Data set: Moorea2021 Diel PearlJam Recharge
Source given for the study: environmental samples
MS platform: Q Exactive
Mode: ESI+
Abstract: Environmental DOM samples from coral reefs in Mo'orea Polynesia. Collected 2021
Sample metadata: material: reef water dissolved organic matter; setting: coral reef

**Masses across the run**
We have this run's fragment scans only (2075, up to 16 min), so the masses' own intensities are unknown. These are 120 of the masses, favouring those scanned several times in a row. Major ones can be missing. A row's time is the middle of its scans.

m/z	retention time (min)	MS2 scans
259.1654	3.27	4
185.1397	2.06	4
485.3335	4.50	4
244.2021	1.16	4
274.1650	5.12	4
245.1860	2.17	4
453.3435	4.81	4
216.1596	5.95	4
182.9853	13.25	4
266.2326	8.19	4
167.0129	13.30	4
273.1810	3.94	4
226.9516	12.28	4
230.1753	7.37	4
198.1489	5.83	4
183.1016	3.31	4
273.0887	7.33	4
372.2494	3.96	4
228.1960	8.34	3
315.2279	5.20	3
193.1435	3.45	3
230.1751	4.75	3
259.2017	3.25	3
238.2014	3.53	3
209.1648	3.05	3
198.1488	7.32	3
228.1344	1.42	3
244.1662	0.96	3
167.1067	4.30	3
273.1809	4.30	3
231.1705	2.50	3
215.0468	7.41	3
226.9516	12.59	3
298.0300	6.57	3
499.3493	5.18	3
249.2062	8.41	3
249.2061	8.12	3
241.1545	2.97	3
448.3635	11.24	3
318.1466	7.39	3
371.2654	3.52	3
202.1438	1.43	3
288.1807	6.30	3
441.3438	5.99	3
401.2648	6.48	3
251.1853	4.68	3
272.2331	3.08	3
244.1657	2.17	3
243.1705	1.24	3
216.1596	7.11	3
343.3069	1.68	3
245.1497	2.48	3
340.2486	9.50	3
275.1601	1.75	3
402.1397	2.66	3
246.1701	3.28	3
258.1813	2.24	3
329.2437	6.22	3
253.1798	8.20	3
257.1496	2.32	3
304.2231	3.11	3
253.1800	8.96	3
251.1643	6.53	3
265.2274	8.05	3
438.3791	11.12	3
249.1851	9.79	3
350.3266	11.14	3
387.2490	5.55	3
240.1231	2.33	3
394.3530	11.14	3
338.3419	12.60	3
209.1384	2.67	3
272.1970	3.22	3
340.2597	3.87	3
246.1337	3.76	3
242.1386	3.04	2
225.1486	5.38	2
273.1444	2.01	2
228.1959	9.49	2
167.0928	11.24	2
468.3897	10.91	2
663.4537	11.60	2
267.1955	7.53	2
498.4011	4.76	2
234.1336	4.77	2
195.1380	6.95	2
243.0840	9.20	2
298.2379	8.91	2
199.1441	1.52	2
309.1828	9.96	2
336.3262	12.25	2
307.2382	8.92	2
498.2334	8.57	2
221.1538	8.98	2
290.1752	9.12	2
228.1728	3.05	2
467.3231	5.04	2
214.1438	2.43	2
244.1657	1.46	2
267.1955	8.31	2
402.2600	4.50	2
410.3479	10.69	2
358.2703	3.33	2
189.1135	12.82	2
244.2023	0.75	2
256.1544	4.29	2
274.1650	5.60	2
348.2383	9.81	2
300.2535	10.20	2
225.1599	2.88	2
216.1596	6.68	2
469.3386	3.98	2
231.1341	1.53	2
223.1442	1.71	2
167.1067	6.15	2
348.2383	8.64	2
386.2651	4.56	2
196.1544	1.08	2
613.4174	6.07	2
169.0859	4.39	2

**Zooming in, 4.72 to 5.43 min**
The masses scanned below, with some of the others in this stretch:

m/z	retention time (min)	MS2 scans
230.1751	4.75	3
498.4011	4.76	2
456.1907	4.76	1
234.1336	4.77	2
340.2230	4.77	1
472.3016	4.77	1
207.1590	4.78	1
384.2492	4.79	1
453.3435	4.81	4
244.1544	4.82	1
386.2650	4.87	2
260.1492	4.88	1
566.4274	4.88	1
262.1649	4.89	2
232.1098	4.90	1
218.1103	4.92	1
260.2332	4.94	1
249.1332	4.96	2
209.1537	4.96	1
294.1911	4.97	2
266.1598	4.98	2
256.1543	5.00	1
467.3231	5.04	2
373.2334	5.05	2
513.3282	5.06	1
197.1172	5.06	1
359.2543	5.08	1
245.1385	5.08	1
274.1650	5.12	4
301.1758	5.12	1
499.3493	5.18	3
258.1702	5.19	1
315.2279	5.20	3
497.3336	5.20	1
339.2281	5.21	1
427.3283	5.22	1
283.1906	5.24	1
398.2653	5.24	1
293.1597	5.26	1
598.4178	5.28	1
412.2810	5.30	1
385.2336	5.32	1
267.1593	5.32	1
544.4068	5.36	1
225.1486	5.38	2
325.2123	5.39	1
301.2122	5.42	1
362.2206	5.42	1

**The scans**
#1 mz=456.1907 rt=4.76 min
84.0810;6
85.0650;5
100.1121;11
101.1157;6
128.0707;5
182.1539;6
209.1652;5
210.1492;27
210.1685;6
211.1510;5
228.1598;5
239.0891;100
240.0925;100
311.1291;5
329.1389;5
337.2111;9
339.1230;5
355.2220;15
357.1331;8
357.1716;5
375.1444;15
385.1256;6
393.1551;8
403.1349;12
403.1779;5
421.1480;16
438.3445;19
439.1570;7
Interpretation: Small ions: 100.1121 C6H14N+, 84.0810 C5H10N+.

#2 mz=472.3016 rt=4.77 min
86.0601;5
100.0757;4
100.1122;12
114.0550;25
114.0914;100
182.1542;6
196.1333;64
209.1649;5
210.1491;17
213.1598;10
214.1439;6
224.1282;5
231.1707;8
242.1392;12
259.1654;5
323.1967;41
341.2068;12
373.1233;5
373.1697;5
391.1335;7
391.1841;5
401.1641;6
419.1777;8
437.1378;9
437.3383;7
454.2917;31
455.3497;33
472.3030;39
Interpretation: C23H42N3O7+; most likely C23H41N3O7 as [M+H]+. No structure assigned.
Peak formulas, by exact mass: 472.3030 C23H42N3O7+ precursor; 454.2917 C23H40N3O6+ loss of H2O; 341.2068 C17H29N2O5+; 323.1967 C17H27N2O4+; 259.1654 C12H23N2O4+; 242.1392 C12H20NO4+; 231.1707 C11H23N2O3+; 224.1282 C12H18NO3+; 214.1439 C11H20NO3+; 213.1598 C11H21N2O2+; 210.1491 C12H20NO2+; 209.1649 C12H21N2O+; 196.1333 C11H18NO2+; 182.1542 C11H20NO+; 114.0914 C6H12NO+; 114.0550 C5H8NO2+; 100.1122 C6H14N+; 100.0757 C5H10NO+; 86.0601 C4H8NO+

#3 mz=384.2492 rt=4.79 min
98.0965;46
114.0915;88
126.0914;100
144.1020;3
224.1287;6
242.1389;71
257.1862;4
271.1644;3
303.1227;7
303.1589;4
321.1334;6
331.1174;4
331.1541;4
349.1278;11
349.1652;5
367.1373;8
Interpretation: Formula candidates: C19H34N3O5+ 0.60. Top candidate: [M+H]+ of C19H33N3O5. Under C19H34N3O5+: peaks explained: 242.1389 C12H20NO4+, 224.1287 C12H18NO3+, 126.0914 C7H12NO+, 114.0915 C6H12NO+, 98.0965 C6H12N+.

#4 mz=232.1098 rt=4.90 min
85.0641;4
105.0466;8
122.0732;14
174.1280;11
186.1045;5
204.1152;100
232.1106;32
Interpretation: The ion is C11H19ClNO2+.
Peak formulas, by exact mass: 232.1106 C11H19ClNO2+ precursor; 204.1152 C10H19ClNO+ loss of CO; 186.1045 C10H17ClN+ loss of CH2O2; 122.0732 C5H13ClN+; 105.0466 C5H10Cl+; 85.0641 C5H9O+

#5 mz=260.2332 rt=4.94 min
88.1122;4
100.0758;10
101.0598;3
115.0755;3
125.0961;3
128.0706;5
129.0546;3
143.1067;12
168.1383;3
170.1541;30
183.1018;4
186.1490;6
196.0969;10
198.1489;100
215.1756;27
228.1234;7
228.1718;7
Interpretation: Precursor loses C2H7N to 215.1756. Small ions: 170.1541 C10H20NO+, 143.1067 C8H15O2+, 100.0758 C5H10NO+.

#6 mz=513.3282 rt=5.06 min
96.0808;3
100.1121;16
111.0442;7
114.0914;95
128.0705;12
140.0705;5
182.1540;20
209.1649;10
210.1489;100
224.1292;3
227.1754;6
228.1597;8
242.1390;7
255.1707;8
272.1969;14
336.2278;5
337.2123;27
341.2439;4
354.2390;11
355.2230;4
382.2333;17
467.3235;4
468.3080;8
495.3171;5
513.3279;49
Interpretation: C25H45N4O7+; most likely C25H44N4O7 as [M+H]+. No structure assigned.
Peak formulas, by exact mass: 513.3279 C25H45N4O7+ precursor; 495.3171 C25H43N4O6+ loss of H2O; 468.3080 C24H42N3O6+ loss of CH3NO; 382.2333 C19H32N3O5+; 355.2230 C18H31N2O5+; 354.2390 C18H32N3O4+; 337.2123 C18H29N2O4+; 336.2278 C18H30N3O3+; 272.1969 C13H26N3O3+; 255.1707 C13H23N2O3+; 242.1390 C12H20NO4+; 228.1597 C12H22NO3+; 227.1754 C12H23N2O2+; 210.1489 C12H20NO2+; 209.1649 C12H21N2O+; 182.1540 C11H20NO+; 140.0705 C7H10NO2+; 128.0705 C6H10NO2+; 114.0914 C6H12NO+; 111.0442 C6H7O2+; 100.1121 C6H14N+

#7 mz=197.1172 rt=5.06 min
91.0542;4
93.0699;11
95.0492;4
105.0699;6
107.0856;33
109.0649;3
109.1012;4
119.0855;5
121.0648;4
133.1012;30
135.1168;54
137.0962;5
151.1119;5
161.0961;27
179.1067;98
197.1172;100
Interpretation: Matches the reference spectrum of Loliolide. Formula C11H16O3, ion [M+H]+, structure CC1(C)CC(O)CC2(C)OC(=O)C=C12.
Peak formulas, by exact mass: 197.1172 C11H17O3+ precursor; 179.1067 C11H15O2+ loss of H2O; 161.0961 C11H13O+ loss of 2 H2O; 151.1119 C10H15O+ loss of CH2O2; 137.0962 C9H13O+ loss of C2H4O2; 135.1168 C10H15+ loss of CH2O3; 133.1012 C10H13+ loss of CH2O2 + H2O; 121.0648 C8H9O+ loss of C3H8O2; 119.0855 C9H11+ loss of C2H6O3; 109.1012 C8H13+ loss of C3H4O3; 109.0649 C7H9O+ loss of C4H8O2; 107.0856 C8H11+ loss of C3H6O3; 105.0699 C8H9+ loss of C3H8O3; 95.0492 C6H7O+; 93.0699 C7H9+; 91.0542 C7H7+

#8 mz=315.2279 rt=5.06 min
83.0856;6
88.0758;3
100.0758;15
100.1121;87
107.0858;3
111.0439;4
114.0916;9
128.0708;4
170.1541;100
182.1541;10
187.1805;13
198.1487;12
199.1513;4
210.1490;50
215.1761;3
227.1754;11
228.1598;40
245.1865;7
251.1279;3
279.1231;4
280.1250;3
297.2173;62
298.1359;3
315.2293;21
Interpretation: C16H31N2O4+; most likely C16H30N2O4 as [M+H]+. No structure assigned.
Peak formulas, by exact mass: 315.2293 C16H31N2O4+ precursor; 297.2173 C16H29N2O3+ loss of H2O; 245.1865 C12H25N2O3+ loss of C4H6O; 228.1598 C12H22NO3+ loss of C4H9NO; 227.1754 C12H23N2O2+ loss of C4H8O2; 210.1490 C12H20NO2+; 198.1487 C11H20NO2+; 187.1805 C10H23N2O+; 182.1541 C11H20NO+; 170.1541 C10H20NO+; 114.0916 C6H12NO+; 100.1121 C6H14N+; 100.0758 C5H10NO+; 83.0856 C6H11+
Structure candidates for C16H30N2O4 [M+H]+, most likely first: CCCC(=O)NCCCCCCNC(=O)CCCCC(=O)O (in silico): 0.13; CC(C)C(=O)NCCCCCCNC(=O)CCCCC(=O)O (in silico): 0.05; other: 0.82

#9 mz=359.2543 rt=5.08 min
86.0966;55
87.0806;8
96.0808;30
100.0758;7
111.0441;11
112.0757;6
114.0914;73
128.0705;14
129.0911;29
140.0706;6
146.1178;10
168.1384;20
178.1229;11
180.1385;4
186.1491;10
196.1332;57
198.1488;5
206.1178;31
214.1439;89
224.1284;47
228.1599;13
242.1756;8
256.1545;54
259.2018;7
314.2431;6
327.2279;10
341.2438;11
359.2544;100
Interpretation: C18H35N2O5+; most likely C18H34N2O5 as [M+H]+. No structure assigned.
Peak formulas, by exact mass: 359.2544 C18H35N2O5+ precursor; 341.2438 C18H33N2O4+ loss of H2O; 327.2279 C17H31N2O4+ loss of CH4O; 259.2018 C13H27N2O3+; 256.1545 C13H22NO4+; 242.1756 C13H24NO3+; 228.1599 C12H22NO3+; 214.1439 C11H20NO3+; 198.1488 C11H20NO2+; 196.1332 C11H18NO2+; 186.1491 C10H20NO2+; 180.1385 C11H18NO+; 178.1229 C11H16NO+; 168.1384 C10H18NO+; 146.1178 C7H16NO2+; 140.0706 C7H10NO2+; 129.0911 C7H13O2+; 128.0705 C6H10NO2+; 114.0914 C6H12NO+; 112.0757 C6H10NO+; 111.0441 C6H7O2+; 100.0758 C5H10NO+; 96.0808 C6H10N+; 87.0806 C5H11O+; 86.0966 C5H12N+

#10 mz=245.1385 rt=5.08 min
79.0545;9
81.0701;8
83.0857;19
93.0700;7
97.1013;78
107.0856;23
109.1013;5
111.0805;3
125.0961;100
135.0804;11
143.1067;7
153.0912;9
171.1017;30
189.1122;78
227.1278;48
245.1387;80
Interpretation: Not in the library, but it fragments like Diethyl 2-methyl-3-oxosuccinate (CCOC(=O)C(=O)C(C)C(=O)OCC) offset by +42.0470 = +C3H6. 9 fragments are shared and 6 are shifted. Likely C12H20O5, observed as [M+H]+. Treat the relationship as a lead only.
Peak formulas, by exact mass: 245.1387 C12H21O5+ precursor; 189.1122 C9H17O4+ loss of C3H4O; 171.1017 C9H15O3+ loss of C3H6O2; 153.0912 C9H13O2+ loss of C3H8O3; 135.0804 C9H11O+; 125.0961 C8H13O+; 111.0805 C7H11O+; 109.1013 C8H13+; 107.0856 C8H11+; 97.1013 C7H13+; 93.0700 C7H9+; 83.0857 C6H11+; 81.0701 C6H9+; 79.0545 C6H7+

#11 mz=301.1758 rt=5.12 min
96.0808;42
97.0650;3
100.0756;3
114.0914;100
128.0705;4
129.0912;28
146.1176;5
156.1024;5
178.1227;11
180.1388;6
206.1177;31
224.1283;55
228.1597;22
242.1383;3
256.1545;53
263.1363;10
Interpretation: The ion is C14H25N2O5+.
Peak formulas, by exact mass: 256.1545 C13H22NO4+ loss of CH3NO; 228.1597 C12H22NO3+ loss of C2H3NO2; 224.1283 C12H18NO3+ loss of C2H7NO2; 206.1177 C12H16NO2+; 180.1388 C11H18NO+; 178.1227 C11H16NO+; 156.1024 C8H14NO2+; 146.1176 C7H16NO2+; 129.0912 C7H13O2+; 128.0705 C6H10NO2+; 114.0914 C6H12NO+; 96.0808 C6H10N+

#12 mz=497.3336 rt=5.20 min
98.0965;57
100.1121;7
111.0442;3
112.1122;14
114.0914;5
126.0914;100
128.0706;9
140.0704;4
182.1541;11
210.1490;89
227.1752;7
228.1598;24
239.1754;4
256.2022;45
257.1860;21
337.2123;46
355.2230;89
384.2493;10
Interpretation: Ion formula probably C25H45N4O6+.
Peak formulas, by exact mass: 384.2493 C19H34N3O5+; 355.2230 C18H31N2O5+; 337.2123 C18H29N2O4+; 257.1860 C13H25N2O3+; 256.2022 C13H26N3O2+; 239.1754 C13H23N2O2+; 228.1598 C12H22NO3+; 227.1752 C12H23N2O2+; 210.1490 C12H20NO2+; 182.1541 C11H20NO+; 128.0706 C6H10NO2+; 126.0914 C7H12NO+; 114.0914 C6H12NO+; 112.1122 C7H14N+; 100.1121 C6H14N+; 98.0965 C6H12N+

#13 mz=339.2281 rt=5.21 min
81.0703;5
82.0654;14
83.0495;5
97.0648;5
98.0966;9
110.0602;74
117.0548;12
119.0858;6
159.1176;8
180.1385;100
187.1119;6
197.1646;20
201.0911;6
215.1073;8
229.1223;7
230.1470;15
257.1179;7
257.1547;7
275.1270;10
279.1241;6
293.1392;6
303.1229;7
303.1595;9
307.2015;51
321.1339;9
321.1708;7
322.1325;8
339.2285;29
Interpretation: C18H31N2O4+; most likely C18H30N2O4 as [M+H]+. No structure assigned.
Peak formulas, by exact mass: 339.2285 C18H31N2O4+ precursor; 307.2015 C17H27N2O3+ loss of CH4O; 257.1547 C17H21O2+; 229.1223 C15H17O2+; 197.1646 C11H21N2O+; 180.1385 C11H18NO+; 159.1176 C12H15+; 119.0858 C9H11+; 117.0548 C5H9O3+; 110.0602 C6H8NO+; 98.0966 C6H12N+; 97.0648 C6H9O+; 83.0495 C5H7O+; 82.0654 C5H8N+; 81.0703 C6H9+

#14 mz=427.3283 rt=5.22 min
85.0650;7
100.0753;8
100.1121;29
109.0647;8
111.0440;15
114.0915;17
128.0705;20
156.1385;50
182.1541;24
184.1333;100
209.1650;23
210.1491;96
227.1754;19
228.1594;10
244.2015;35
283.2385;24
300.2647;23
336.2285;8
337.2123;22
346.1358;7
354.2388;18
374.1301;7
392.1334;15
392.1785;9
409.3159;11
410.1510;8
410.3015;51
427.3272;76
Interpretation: C22H43N4O4+; most likely C22H42N4O4 as [M+H]+. No structure assigned.
Peak formulas, by exact mass: 427.3272 C22H43N4O4+ precursor; 410.3015 C22H40N3O4+ loss of NH3; 354.2388 C18H32N3O4+ loss of C4H11N; 300.2647 C16H34N3O2+; 283.2385 C16H31N2O2+; 244.2015 C12H26N3O2+; 228.1594 C12H22NO3+; 227.1754 C12H23N2O2+; 210.1491 C12H20NO2+; 209.1650 C12H21N2O+; 184.1333 C10H18NO2+; 182.1541 C11H20NO+; 156.1385 C9H18NO+; 128.0705 C6H10NO2+; 114.0915 C6H12NO+; 111.0440 C6H7O2+; 109.0647 C7H9O+; 100.1121 C6H14N+; 100.0753 C5H10NO+; 85.0650 C5H9O+

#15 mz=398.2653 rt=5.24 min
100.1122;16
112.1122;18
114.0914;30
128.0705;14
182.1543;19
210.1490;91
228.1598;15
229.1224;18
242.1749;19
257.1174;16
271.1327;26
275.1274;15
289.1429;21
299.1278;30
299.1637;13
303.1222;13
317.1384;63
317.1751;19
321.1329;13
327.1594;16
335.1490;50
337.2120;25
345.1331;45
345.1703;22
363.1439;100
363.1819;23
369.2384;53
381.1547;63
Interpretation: Small ions: 128.0705 C6H10NO2+, 114.0914 C6H12NO+, 112.1122 C7H14N+, 100.1122 C6H14N+.

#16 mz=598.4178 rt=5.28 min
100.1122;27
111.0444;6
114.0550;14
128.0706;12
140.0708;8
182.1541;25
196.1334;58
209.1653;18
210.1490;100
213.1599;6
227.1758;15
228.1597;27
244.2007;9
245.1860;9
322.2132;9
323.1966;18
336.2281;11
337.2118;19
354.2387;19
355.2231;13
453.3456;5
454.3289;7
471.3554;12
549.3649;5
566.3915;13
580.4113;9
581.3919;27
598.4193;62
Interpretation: C30H56N5O7+; most likely C30H55N5O7 as [M+H]+. No structure assigned. Class: Fatty Acyls.
Peak formulas, by exact mass: 598.4193 C30H56N5O7+ precursor; 581.3919 C30H53N4O7+ loss of NH3; 566.3915 C29H52N5O6+ loss of CH4O; 549.3649 C29H49N4O6+; 471.3554 C24H47N4O5+; 454.3289 C24H44N3O5+; 355.2231 C18H31N2O5+; 354.2387 C18H32N3O4+; 337.2118 C18H29N2O4+; 336.2281 C18H30N3O3+; 323.1966 C17H27N2O4+; 322.2132 C17H28N3O3+; 245.1860 C12H25N2O3+; 228.1597 C12H22NO3+; 227.1758 C12H23N2O2+; 213.1599 C11H21N2O2+; 210.1490 C12H20NO2+; 209.1653 C12H21N2O+; 196.1334 C11H18NO2+; 182.1541 C11H20NO+; 140.0708 C7H10NO2+; 128.0706 C6H10NO2+; 114.0550 C5H8NO2+; 111.0444 C6H7O2+; 100.1122 C6H14N+

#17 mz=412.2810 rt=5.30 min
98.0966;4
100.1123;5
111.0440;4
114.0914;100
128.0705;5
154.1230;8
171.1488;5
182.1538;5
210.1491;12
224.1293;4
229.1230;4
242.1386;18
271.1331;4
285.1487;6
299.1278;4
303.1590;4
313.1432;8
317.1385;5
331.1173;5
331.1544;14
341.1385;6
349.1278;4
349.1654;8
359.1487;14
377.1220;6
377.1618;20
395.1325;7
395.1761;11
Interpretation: Ion formula probably C21H38N3O5+.
Peak formulas, by exact mass: 242.1386 C12H20NO4+; 210.1491 C12H20NO2+; 182.1538 C11H20NO+; 171.1488 C9H19N2O+; 154.1230 C9H16NO+; 128.0705 C6H10NO2+; 114.0914 C6H12NO+; 111.0440 C6H7O2+; 100.1123 C6H14N+

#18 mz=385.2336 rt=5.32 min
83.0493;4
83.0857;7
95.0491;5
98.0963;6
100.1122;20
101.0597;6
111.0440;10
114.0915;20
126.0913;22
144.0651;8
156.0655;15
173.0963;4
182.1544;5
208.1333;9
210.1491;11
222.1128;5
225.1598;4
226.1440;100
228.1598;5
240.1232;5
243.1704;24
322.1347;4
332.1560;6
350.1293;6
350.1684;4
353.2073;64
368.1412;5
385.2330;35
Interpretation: Ion formula probably C19H33N2O6+.
Peak formulas, by exact mass: 385.2330 C19H33N2O6+ precursor; 353.2073 C18H29N2O5+ loss of CH4O; 243.1704 C12H23N2O3+; 240.1232 C12H18NO4+; 228.1598 C12H22NO3+; 226.1440 C12H20NO3+; 222.1128 C12H16NO3+; 210.1491 C12H20NO2+; 208.1333 C12H18NO2+; 182.1544 C11H20NO+; 173.0963 C12H13O+; 156.0655 C7H10NO3+; 144.0651 C6H10NO3+; 126.0913 C7H12NO+; 114.0915 C6H12NO+; 111.0440 C6H7O2+; 101.0597 C5H9O2+; 100.1122 C6H14N+; 98.0963 C6H12N+; 95.0491 C6H7O+; 83.0857 C6H11+; 83.0493 C5H7O+

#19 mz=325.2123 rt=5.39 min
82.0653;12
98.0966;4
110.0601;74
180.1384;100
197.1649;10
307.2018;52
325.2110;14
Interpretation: The ion is C17H29N2O4+.
Peak formulas, by exact mass: 325.2110 C17H29N2O4+ precursor; 307.2018 C17H27N2O3+ loss of H2O; 197.1649 C11H21N2O+; 180.1384 C11H18NO+; 110.0601 C6H8NO+; 98.0966 C6H12N+; 82.0653 C5H8N+

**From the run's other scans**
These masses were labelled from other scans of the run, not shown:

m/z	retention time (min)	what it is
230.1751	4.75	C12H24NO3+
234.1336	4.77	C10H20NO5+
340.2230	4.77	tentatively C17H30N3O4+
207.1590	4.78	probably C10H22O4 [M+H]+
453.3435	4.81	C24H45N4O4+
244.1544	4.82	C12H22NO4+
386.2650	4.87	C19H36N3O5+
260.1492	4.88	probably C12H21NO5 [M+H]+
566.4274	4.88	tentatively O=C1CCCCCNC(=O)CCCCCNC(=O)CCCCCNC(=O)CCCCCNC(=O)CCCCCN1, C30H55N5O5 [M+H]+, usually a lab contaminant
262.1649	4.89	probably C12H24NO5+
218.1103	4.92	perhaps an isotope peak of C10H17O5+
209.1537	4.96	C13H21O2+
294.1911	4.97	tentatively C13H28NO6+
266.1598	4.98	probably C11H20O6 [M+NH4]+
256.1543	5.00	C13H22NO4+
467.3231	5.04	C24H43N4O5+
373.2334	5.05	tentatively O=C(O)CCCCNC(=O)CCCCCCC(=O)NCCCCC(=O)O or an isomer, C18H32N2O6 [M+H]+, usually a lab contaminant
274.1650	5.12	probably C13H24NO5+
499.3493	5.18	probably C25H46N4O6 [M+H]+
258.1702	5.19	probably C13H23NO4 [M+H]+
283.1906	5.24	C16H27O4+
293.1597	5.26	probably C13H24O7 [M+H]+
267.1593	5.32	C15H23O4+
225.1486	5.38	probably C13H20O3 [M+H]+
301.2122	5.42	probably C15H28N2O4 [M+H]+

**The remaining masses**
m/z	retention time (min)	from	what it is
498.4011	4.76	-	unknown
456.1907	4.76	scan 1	unknown
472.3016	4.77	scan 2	probably C23H41N3O7 [M+H]+
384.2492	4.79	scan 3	unknown
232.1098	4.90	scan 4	C11H19ClNO2+
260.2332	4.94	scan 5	unknown
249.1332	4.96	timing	probably [M+H]+ of the molecule that gives 266.1598 (C11H20O6)
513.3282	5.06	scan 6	probably C25H44N4O7 [M+H]+
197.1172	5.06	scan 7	putatively Loliolide, C11H16O3 [M+H]+
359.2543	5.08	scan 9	probably C18H34N2O5 [M+H]+
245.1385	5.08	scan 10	probably C12H20O5 [M+H]+
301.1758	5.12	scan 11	C14H25N2O5+
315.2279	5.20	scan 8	probably C16H30N2O4 [M+H]+
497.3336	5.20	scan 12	tentatively C25H45N4O6+
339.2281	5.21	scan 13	probably C18H30N2O4 [M+H]+
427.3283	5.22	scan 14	probably C22H42N4O4 [M+H]+
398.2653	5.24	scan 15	unknown
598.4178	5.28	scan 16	probably C30H55N5O7 [M+H]+
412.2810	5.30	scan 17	tentatively C21H38N3O5+
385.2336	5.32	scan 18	tentatively C19H33N2O6+
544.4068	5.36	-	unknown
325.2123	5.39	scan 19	C17H29N2O4+
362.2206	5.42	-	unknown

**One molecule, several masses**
- At 4.98 min, 2 masses probably come from one molecule, C11H20O6: 266.1598 [M+NH4]+ and 249.1332 [M+H]+.